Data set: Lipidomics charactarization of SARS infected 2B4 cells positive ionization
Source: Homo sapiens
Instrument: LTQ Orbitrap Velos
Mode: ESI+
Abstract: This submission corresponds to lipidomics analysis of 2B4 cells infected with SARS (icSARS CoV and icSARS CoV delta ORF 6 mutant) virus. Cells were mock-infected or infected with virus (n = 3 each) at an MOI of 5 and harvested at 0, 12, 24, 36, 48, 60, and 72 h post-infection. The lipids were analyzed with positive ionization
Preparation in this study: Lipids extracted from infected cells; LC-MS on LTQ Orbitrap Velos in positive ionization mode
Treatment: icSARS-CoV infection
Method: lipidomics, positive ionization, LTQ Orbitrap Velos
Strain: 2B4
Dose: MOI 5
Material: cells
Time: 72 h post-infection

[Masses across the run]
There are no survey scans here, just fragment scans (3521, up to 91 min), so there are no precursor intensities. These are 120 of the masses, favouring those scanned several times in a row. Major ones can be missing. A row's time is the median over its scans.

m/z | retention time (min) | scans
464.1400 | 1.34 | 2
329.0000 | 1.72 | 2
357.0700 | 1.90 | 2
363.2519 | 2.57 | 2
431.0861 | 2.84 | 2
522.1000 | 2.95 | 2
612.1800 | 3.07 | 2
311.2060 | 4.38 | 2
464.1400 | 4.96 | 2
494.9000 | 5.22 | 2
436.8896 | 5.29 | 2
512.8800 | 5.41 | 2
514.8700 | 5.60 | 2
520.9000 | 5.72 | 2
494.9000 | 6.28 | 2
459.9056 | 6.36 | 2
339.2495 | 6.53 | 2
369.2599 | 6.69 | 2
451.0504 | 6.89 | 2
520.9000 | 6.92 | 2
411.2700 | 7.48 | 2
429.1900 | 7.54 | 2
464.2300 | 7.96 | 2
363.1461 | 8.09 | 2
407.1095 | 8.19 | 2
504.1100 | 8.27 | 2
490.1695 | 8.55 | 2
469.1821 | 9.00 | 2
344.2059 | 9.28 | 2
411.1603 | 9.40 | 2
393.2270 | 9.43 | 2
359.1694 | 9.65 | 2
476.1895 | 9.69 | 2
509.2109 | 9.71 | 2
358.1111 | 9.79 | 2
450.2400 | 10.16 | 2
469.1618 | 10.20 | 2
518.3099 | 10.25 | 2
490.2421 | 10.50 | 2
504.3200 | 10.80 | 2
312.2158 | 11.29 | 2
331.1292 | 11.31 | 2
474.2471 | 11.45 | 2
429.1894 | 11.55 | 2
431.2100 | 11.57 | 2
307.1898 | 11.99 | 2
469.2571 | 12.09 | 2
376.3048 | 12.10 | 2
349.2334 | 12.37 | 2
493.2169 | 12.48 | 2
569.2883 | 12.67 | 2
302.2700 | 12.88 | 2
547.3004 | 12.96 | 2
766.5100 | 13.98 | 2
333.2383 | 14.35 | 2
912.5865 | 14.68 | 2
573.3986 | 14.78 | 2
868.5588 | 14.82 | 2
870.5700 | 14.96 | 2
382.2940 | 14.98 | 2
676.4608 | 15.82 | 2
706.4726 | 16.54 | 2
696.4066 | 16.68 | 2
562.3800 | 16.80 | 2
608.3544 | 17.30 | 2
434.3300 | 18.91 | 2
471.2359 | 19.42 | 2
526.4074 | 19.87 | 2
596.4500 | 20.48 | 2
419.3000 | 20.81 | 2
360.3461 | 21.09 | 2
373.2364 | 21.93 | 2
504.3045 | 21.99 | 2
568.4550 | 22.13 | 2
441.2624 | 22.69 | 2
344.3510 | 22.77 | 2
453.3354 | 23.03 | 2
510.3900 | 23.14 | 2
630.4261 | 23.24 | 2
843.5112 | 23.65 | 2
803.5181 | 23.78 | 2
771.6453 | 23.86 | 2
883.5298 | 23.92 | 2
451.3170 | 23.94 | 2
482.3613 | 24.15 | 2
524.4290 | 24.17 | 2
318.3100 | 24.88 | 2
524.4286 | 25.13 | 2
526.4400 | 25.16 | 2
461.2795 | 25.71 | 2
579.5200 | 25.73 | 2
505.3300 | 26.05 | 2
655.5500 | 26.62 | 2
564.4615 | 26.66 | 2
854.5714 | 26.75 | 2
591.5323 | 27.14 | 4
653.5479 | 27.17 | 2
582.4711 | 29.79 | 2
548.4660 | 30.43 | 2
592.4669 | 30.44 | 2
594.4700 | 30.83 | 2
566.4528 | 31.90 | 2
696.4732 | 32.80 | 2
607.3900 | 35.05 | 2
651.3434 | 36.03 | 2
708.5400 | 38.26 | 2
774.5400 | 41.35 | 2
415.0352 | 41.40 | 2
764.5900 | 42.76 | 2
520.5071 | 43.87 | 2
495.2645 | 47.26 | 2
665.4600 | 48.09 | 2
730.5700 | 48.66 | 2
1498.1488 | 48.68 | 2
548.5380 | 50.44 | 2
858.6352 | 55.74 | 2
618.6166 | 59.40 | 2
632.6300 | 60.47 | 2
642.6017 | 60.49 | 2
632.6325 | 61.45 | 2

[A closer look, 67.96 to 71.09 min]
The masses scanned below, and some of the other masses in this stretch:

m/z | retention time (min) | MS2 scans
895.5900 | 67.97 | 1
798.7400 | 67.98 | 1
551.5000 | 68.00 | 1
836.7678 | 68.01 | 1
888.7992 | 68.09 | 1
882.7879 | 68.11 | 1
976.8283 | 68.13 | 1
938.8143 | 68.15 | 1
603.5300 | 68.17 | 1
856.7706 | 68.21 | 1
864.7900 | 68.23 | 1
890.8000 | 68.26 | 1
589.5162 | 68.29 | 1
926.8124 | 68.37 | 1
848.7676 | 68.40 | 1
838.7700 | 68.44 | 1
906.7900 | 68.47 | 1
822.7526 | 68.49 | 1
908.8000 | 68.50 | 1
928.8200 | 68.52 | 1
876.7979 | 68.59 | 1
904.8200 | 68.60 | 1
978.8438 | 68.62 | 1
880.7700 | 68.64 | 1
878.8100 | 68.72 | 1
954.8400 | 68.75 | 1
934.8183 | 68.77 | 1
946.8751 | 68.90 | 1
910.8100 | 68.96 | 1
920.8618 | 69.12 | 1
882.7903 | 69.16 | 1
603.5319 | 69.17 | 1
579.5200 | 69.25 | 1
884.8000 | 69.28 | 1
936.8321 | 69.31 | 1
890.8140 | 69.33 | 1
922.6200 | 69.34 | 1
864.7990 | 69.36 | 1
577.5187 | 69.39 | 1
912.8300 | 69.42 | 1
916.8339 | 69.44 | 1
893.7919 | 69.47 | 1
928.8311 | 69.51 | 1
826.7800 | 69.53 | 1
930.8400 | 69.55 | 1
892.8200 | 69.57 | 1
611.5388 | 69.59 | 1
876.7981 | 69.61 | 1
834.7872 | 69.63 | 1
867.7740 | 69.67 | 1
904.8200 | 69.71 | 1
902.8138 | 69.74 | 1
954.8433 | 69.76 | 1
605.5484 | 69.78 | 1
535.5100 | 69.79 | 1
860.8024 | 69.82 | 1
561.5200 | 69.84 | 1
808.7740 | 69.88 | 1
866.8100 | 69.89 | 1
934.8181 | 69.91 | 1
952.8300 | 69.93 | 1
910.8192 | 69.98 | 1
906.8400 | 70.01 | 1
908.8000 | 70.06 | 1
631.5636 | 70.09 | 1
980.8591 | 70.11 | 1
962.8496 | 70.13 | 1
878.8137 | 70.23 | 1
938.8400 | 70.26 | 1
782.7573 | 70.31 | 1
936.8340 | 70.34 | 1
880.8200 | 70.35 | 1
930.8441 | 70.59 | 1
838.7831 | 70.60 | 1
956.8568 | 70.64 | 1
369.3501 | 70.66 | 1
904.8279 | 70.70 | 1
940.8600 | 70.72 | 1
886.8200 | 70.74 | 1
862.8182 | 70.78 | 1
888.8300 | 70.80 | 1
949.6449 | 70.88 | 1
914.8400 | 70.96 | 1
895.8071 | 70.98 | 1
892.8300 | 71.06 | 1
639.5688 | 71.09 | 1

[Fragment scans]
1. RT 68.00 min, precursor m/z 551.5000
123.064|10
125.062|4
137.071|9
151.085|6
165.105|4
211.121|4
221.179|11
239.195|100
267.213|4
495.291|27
Best ion formula, uncertain: C35H67O4+. This scan alone may not settle the call.

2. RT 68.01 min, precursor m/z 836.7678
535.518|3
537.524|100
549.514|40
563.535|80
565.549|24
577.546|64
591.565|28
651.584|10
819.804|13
Best ion formula, uncertain: C52H102NO6+. This scan alone may not settle the call.

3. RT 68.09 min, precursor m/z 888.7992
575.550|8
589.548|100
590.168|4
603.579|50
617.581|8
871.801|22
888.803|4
Best ion formula, uncertain: C56H106NO6+. This scan alone may not settle the call.

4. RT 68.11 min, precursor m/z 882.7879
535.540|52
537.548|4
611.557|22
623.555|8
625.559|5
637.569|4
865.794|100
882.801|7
Best ion formula, uncertain: C57H104NO5+. This scan alone may not settle the call.

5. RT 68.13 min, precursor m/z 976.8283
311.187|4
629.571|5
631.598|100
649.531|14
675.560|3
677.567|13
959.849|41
Best ion formula, uncertain: C63H110NO6+.
Peaks:
  629.571 C38H77O6+
  631.598 C42H79O3+
  677.567 C42H77O6+

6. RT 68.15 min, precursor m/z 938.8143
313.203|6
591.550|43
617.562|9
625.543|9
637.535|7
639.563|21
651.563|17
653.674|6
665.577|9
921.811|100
Best ion formula, uncertain: C60H108NO6+. Estimated probability 0.83.
Peaks:
  591.550 C42H71O+
  617.562 C44H73O+
  921.811 C60H107NO5+•

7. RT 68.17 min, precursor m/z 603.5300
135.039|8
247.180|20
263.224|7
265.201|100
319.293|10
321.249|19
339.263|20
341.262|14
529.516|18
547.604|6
Best ion formula, uncertain: C39H71O4+. This scan alone may not settle the call. Much of the strong signal is not assigned to this ion.

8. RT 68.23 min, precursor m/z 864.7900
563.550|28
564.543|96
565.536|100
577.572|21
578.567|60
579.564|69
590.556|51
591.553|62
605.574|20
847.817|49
Best ion formula, uncertain: C54H104NO6+. What was isolated is the M+2 isotope of that ion.

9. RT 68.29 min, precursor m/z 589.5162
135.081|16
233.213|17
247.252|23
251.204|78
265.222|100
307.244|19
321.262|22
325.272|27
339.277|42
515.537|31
Best ion formula, uncertain: C38H69O4+. This scan alone may not settle the call. Much of the strong signal is not assigned to this ion.

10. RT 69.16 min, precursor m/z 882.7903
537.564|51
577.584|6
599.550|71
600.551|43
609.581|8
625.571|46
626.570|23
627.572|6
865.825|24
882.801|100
Best ion formula, uncertain: C57H104NO5+. This scan alone may not settle the call.

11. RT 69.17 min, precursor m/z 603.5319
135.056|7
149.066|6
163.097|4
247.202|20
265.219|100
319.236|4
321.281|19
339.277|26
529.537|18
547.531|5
Best ion formula, uncertain: C39H71O4+. This scan alone may not settle the call.

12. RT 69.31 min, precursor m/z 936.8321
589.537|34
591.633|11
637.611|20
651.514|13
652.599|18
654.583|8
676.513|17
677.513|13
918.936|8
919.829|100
Best ion formula, uncertain: C61H110NO5+. Another ion of the same compound would help confirm this. Estimated probability 0.52.
Peaks:
  637.611 C41H81O4+
  654.583 C43H76NO3+
  919.829 C61H109NO4+•

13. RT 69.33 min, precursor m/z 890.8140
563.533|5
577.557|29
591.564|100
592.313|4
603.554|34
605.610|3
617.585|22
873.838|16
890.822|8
Best ion formula, uncertain: C56H108NO6+. This scan alone may not settle the call.

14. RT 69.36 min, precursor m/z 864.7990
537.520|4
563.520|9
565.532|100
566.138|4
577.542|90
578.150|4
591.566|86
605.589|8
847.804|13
The ion is C54H106NO6+. This scan alone may not settle the call.

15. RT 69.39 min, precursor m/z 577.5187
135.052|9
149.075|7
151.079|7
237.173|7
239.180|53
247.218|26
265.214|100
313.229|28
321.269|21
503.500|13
Best ion formula, uncertain: C37H69O4+. This scan alone may not settle the call.

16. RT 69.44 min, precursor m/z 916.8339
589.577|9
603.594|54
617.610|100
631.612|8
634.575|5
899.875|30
Best ion formula, uncertain: C58H110NO6+. Estimated probability 0.65.
Peaks:
  634.575 C40H76NO4+

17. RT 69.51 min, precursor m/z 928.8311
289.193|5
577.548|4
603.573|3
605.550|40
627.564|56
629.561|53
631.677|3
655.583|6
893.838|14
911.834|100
The ion is C59H110NO6+.

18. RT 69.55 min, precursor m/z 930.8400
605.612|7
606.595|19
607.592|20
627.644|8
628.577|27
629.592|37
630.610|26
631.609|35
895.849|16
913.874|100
Best ion formula, uncertain: C59H110NO6+. What was isolated is the M+2 isotope of that ion.

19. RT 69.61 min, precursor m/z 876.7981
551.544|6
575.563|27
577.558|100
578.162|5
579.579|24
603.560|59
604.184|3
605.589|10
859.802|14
The ion is C55H106NO6+. This scan alone may not settle the call.

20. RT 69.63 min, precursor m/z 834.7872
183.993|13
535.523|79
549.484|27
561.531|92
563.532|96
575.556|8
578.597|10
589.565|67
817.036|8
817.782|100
The ion is C53H104NO5+.

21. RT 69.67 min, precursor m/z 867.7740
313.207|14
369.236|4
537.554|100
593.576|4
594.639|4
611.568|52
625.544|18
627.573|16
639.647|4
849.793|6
Best ion formula, uncertain: C57H103O5+. This scan alone may not settle the call. Much of the strong signal is not assigned to this ion.

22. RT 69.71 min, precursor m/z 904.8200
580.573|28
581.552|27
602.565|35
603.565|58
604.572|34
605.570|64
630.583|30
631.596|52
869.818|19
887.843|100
Best ion formula, uncertain: C57H108NO6+. What was isolated is the M+2 isotope of that ion.

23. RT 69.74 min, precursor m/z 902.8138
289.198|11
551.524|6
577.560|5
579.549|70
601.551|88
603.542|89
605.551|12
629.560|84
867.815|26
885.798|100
The ion is C57H108NO6+.

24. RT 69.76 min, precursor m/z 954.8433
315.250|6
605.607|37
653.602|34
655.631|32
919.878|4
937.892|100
The ion is C61H112NO6+. This scan alone may not settle the call.

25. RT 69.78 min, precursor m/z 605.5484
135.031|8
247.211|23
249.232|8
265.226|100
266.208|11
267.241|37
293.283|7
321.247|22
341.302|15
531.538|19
The ion is C39H73O4+. This scan alone may not settle the call.

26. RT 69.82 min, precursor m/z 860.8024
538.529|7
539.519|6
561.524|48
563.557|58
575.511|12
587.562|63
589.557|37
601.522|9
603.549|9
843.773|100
Best ion formula, uncertain: C55H106NO5+. This scan alone may not settle the call.

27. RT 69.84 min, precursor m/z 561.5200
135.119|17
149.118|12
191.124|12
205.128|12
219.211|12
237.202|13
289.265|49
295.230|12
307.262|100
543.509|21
Precursor loses H2O to 543.509.

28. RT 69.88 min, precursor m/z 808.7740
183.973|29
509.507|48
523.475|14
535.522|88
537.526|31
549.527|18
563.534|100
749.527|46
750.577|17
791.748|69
The ion is C51H102NO5+. Much of the strong signal is not assigned to this ion.

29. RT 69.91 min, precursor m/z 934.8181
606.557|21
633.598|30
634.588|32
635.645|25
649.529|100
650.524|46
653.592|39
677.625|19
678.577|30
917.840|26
Best ion formula, uncertain: C61H108NO5+. Another ion of the same compound would help confirm this. Estimated probability 0.55.
Peaks:
  633.598 C45H77O+
  635.645 C46H83+
  650.524 C43H70O4+•
  677.625 C47H81O2+
  678.577 C45H76NO3+

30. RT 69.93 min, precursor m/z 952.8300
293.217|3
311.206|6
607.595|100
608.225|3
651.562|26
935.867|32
The ion is C61H110NO6+. This scan alone may not settle the call.

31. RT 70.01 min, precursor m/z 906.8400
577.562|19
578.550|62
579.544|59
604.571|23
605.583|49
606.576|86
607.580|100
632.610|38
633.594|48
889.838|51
Best ion formula, uncertain: C57H112NO6+. This scan alone may not settle the call.

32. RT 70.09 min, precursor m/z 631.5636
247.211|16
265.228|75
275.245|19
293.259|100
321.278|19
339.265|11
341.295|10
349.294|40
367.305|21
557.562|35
The ion is C41H75O4+. This scan alone may not settle the call. Much of the strong signal is not assigned to this ion.

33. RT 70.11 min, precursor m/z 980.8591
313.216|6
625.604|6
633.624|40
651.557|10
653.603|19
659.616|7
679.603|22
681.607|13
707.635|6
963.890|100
Best ion formula, uncertain: C63H114NO6+. This scan alone may not settle the call.

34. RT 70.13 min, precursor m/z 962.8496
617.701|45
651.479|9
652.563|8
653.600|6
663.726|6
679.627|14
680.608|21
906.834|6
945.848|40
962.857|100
Best ion formula, uncertain: C63H112NO5+. Another ion of the same compound would help confirm this. Estimated probability 0.64.
Peaks:
  652.563 C43H74NO3+
  679.627 C46H81NO2+•
  680.608 C46H80O3+•
  906.834 C61H110O4+•
  945.848 C63H111NO4+•
  962.857 C63H112NO5+ (precursor)

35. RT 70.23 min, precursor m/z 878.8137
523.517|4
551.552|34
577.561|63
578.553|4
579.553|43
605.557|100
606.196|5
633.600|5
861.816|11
Best ion formula, uncertain: C55H108NO6+.

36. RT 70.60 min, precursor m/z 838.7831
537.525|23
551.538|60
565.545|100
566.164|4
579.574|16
The ion is C52H104NO6+. Estimated probability 1.00. Likely class: Glycerolipids.
Peaks:
  537.525 C35H69O3+
  551.538 C36H71O3+

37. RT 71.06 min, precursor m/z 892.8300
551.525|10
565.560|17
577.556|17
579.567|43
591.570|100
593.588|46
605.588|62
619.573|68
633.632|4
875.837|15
Best ion formula, uncertain: C56H110NO6+.
Peaks:
  577.556 C38H73O3+
  579.567 C38H75O3+
  591.570 C39H75O3+
  593.588 C39H77O3+
  605.588 C40H77O3+

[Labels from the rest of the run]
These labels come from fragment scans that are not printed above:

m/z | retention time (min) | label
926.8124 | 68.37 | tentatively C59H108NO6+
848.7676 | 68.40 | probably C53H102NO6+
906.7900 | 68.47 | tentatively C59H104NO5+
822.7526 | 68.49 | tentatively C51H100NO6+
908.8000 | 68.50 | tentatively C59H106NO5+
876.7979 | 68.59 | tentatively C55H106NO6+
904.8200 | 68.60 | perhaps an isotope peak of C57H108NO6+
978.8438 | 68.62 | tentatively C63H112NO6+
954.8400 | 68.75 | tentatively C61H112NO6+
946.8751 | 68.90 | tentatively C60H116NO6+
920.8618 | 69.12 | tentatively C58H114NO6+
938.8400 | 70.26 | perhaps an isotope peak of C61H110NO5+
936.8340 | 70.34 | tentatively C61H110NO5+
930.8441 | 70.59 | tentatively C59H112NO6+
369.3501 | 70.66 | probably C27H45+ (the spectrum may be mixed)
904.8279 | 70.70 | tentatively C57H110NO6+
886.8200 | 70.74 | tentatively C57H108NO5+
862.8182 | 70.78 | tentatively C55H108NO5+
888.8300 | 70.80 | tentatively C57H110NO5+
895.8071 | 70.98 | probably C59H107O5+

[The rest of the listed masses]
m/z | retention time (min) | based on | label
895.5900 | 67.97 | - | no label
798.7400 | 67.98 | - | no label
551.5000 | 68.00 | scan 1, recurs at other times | tentatively C35H67O4+ (perhaps background, or a peak's tail)
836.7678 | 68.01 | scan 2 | tentatively C52H102NO6+
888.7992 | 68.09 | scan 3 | tentatively C56H106NO6+
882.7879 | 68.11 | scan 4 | tentatively C57H104NO5+
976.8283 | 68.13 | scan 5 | tentatively C63H110NO6+
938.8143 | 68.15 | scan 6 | tentatively C60H108NO6+
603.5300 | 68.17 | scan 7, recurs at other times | tentatively C39H71O4+ (the spectrum may be mixed) (perhaps background, or a peak's tail)
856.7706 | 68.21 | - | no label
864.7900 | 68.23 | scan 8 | perhaps an isotope peak of C54H104NO6+
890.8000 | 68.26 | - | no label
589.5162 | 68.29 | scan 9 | tentatively C38H69O4+ (the spectrum may be mixed)
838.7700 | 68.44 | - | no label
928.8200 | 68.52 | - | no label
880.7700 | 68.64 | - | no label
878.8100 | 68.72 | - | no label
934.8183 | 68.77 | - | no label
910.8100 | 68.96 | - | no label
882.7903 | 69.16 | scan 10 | tentatively C57H104NO5+
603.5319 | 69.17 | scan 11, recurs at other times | tentatively C39H71O4+ (perhaps background, or a peak's tail)
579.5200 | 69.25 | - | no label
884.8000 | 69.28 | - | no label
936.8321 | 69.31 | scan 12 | tentatively C61H110NO5+
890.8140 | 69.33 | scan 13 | tentatively C56H108NO6+
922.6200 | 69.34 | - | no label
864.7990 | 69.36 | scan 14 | probably C54H106NO6+
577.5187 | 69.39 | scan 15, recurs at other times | tentatively C37H69O4+ (perhaps background, or a peak's tail)
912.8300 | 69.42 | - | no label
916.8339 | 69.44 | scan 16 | tentatively C58H110NO6+
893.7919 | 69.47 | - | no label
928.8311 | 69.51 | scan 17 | probably C59H110NO6+
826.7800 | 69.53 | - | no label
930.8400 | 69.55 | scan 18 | perhaps an isotope peak of C59H110NO6+
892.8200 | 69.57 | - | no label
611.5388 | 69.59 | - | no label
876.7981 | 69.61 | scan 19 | probably C55H106NO6+
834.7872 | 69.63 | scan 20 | probably C53H104NO5+
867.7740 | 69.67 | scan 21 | tentatively C57H103O5+ (the spectrum may be mixed)
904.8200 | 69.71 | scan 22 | perhaps an isotope peak of C57H108NO6+
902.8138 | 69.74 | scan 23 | probably C57H108NO6+
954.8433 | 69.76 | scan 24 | probably C61H112NO6+
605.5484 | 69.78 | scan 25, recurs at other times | probably C39H73O4+ (perhaps background, or a peak's tail)
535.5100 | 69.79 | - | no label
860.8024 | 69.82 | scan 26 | tentatively C55H106NO5+
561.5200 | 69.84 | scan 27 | no label
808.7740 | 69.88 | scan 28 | probably C51H102NO5+ (the spectrum may be mixed)
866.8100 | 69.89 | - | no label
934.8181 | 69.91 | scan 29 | tentatively C61H108NO5+
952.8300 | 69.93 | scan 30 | probably C61H110NO6+
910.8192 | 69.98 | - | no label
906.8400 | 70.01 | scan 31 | tentatively C57H112NO6+
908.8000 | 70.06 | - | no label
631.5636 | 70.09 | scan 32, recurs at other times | probably C41H75O4+ (the spectrum may be mixed) (perhaps background, or a peak's tail)
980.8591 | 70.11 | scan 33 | tentatively C63H114NO6+
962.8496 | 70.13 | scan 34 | tentatively C63H112NO5+
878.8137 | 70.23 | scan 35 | tentatively C55H108NO6+
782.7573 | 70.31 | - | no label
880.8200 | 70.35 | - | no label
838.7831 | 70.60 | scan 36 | C52H104NO6+
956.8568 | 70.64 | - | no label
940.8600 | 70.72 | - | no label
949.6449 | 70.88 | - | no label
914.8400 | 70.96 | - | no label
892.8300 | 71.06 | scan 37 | tentatively C56H110NO6+
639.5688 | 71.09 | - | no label